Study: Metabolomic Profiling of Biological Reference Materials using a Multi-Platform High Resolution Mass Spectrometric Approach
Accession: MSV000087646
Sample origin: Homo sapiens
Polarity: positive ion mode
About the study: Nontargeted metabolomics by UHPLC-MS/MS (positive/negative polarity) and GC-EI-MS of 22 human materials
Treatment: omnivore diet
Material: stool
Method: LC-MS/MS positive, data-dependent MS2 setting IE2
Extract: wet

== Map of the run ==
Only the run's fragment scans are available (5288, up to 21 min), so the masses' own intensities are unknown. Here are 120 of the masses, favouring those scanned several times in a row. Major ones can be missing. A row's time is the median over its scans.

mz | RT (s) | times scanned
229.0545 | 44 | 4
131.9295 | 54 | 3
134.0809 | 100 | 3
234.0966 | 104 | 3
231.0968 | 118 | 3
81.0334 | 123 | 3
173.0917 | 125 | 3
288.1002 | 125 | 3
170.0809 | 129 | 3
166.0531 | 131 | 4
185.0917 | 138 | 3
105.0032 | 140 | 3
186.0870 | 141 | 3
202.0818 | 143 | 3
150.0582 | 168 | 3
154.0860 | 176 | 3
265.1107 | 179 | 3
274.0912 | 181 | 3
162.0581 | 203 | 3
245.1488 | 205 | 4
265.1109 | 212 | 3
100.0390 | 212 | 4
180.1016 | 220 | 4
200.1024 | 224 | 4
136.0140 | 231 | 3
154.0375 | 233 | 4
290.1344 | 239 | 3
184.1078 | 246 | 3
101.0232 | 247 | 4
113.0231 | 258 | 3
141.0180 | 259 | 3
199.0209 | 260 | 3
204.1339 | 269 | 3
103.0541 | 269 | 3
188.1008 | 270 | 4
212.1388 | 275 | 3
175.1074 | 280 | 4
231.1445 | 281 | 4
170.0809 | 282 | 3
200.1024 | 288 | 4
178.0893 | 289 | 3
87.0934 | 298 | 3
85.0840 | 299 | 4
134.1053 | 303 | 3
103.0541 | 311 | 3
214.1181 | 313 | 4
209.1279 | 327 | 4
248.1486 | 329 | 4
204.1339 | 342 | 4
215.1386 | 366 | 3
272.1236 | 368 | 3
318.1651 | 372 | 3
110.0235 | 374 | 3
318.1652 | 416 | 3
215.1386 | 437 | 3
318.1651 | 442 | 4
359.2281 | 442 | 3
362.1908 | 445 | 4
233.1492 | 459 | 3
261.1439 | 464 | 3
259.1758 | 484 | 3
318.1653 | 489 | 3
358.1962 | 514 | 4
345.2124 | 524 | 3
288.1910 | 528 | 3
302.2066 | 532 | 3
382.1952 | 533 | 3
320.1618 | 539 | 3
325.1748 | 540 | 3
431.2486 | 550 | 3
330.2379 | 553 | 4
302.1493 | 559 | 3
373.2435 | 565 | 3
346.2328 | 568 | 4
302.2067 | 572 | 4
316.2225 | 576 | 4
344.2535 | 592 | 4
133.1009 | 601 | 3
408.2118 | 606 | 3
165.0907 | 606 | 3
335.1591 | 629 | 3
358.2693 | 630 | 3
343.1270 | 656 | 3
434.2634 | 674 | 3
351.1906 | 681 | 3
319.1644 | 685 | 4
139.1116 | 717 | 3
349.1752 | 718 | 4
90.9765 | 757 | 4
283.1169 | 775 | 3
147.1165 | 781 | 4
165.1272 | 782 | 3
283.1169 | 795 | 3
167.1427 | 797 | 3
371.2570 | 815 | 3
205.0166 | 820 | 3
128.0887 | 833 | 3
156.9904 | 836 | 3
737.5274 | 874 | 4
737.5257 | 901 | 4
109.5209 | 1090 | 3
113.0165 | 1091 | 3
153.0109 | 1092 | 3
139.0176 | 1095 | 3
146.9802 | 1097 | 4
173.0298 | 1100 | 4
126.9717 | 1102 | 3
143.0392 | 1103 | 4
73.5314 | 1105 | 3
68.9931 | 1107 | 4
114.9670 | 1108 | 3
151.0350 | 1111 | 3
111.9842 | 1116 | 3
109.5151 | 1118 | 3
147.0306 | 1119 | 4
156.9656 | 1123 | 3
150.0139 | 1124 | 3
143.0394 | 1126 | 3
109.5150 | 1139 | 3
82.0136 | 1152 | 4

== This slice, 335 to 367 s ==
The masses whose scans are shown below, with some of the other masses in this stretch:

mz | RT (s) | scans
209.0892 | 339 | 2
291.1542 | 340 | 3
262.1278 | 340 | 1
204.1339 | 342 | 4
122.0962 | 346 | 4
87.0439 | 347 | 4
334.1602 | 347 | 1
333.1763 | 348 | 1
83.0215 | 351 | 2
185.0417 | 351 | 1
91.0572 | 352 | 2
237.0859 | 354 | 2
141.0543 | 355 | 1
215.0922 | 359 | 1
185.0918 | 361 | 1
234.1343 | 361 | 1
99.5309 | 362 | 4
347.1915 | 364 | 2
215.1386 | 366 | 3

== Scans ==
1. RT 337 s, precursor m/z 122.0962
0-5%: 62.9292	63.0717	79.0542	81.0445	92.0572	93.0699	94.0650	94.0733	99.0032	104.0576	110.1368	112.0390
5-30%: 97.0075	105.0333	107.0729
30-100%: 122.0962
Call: Likely formula C8H11N ([M+H]+, ion C8H12N+).

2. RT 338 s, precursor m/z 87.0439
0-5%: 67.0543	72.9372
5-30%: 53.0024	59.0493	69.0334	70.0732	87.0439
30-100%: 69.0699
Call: Composition C4H7O2+; not identified further. A better scan would help confirm this.

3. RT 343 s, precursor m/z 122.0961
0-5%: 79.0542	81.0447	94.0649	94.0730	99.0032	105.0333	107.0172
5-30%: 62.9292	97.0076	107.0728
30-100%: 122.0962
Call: Likely formula C8H11N ([M+H]+, ion C8H12N+).

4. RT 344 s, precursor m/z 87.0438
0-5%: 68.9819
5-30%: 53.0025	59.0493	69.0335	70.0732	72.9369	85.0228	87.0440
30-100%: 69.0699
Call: Composition C4H7O2+; not identified further. A better scan would help confirm this.

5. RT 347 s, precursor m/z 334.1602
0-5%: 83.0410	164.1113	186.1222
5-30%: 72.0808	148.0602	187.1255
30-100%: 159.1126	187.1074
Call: Likely formula C13H23N3O7 ([M+H]+, ion C13H24N3O7+). Confidence 0.95.
Fragment ions:
  187.1074: C8H15N2O3+
  159.1126: C7H15N2O2+
  148.0602: C5H10NO4+
  72.0808: C4H10N+
Candidates for C13H23N3O7 [M+H]+, with the chance of each:
  0.53 Ser-Val-Glu, CC(C)C(NC(=O)C(N)CO)C(=O)NC(CCC(=O)O)C(=O)O
  0.03 Val-Ser-Glu, CC(C)C(N)C(=O)NC(CO)C(=O)NC(CCC(=O)O)C(=O)O
  0.44 not listed

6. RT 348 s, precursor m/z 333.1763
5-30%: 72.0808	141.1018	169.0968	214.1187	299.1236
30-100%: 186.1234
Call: Likely formula C13H24N4O6 ([M+H]+, ion C13H25N4O6+). Confidence 1.00.
Fragment ions:
  214.1187: C9H16N3O3+
  186.1234: C8H16N3O2+
  169.0968: C8H13N2O2+
  141.1018: C7H13N2O+
  72.0808: C4H10N+
Candidates for C13H24N4O6 [M+H]+, with the chance of each:
  0.44 Asn-Val-Thr, CC(C)C(NC(=O)C(N)CC(N)=O)C(=O)NC(C(=O)O)C(C)O
  0.56 not listed

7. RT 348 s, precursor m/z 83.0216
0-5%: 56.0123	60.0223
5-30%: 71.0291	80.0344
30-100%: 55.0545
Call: Likely formula CH4N2O ([M+Na]+, ion CH4N2NaO+). Some main peaks are unassigned, so the spectrum may be mixed.

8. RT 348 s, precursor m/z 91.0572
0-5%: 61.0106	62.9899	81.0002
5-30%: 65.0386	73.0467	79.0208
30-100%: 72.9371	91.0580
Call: Precursor loses H2O to 73.0467.

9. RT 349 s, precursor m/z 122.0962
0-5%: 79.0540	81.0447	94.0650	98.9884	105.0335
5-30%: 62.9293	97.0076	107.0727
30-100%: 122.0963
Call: Likely formula C8H11N ([M+H]+, ion C8H12N+).

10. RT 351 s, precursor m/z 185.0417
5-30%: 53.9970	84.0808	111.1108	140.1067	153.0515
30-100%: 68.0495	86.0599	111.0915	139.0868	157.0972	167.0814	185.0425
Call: Not annotated.

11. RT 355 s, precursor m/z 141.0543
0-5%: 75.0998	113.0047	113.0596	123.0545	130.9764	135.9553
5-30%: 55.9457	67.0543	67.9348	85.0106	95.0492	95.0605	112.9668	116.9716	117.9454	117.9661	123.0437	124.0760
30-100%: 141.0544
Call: Composition C7H9O3+; not identified further. A better scan would help confirm this.

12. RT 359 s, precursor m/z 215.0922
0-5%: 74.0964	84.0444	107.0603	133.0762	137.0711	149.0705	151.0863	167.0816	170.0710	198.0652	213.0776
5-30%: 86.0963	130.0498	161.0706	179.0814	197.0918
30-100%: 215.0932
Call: Precursor loses CH3NO to 170.0710. Fragments with one fitting formula: 170.0710 C10H8N3+, 137.0711 C7H9N2O+, 133.0762 C8H9N2+, 107.0603 C6H7N2+, 84.0444 C4H6NO+.

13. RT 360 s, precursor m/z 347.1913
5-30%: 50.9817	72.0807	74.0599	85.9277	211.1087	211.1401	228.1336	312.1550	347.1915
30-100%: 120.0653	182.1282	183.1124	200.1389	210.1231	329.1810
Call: Likely formula C14H26N4O6 ([M+H]+, ion C14H27N4O6+). Confidence 1.00. Likely class: Carboxylic acids and derivatives.
Fragment ions:
  347.1915: C14H27N4O6+ (precursor)
  329.1810: C14H25N4O5+
  312.1550: C14H22N3O5+
  228.1336: C10H18N3O3+
  211.1401: C6H19N4O4+
  210.1231: C10H16N3O2+
  200.1389: C9H18N3O2+
  183.1124: C9H15N2O2+
  182.1282: C9H16N3O+
  120.0653: C4H10NO3+
  74.0599: C3H8NO+
  72.0807: C4H10N+
Candidates for C14H26N4O6 [M+H]+, with the chance of each:
  0.44 Gln-Val-Thr, CC(C)C(NC(=O)C(N)CCC(N)=O)C(=O)NC(C(=O)O)C(C)O
  0.56 not listed

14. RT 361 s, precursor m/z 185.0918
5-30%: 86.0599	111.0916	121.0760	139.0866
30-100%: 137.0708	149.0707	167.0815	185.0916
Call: Likely formula C8H12N2O3 ([M+H]+, ion C8H13N2O3+). Confidence 0.75.
Fragment ions:
  185.0916: C8H13N2O3+ (precursor)
  167.0815: C8H11N2O2+
  149.0707: C8H9N2O+
  139.0866: C7H11N2O+
  137.0708: C7H9N2O+
  121.0760: C7H9N2+
  111.0916: C6H11N2+
  86.0599: C4H8NO+

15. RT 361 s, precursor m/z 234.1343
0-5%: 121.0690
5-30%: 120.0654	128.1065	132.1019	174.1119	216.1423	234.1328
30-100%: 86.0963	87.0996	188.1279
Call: Likely formula C10H19NO5 ([M+H]+, ion C10H20NO5+). Confidence 0.90.
Fragment ions:
  234.1328: C10H20NO5+ (precursor)
  188.1279: C9H18NO3+
  174.1119: C8H16NO3+
  132.1019: C6H14NO2+
  128.1065: C7H14NO+
  120.0654: C4H10NO3+
  86.0963: C5H12N+

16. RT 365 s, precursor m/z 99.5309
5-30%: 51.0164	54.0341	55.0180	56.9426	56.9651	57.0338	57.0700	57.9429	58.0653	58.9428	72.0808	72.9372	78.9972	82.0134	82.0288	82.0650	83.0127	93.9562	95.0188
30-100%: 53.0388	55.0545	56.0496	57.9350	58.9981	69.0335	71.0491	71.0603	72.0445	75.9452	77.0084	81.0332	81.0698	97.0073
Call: No confident match or formula.

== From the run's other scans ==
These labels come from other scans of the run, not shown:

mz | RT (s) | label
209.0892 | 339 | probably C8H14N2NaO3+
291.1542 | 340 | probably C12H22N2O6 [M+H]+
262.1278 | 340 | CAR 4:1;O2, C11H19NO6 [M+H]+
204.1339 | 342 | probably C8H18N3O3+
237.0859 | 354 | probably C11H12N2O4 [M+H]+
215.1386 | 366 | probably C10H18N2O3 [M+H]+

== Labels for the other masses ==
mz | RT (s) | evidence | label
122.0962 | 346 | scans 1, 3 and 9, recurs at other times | probably C8H11N [M+H]+ (perhaps background, or a peak's tail)
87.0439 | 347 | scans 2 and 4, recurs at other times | probably C4H7O2+ (perhaps background, or a peak's tail)
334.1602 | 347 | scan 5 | probably C13H23N3O7 [M+H]+
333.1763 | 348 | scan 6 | probably C13H24N4O6 [M+H]+
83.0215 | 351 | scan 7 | probably CH4N2O [M+Na]+ (the spectrum may be mixed)
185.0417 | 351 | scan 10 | unlabelled
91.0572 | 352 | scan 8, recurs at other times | unlabelled (perhaps background, or a peak's tail)
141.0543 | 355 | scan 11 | probably C7H9O3+
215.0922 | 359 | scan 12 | unlabelled
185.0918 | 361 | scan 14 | probably C8H12N2O3 [M+H]+
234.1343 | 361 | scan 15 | probably C10H19NO5 [M+H]+
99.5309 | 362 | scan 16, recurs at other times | unlabelled (perhaps background, or a peak's tail)
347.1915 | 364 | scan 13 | probably C14H26N4O6 [M+H]+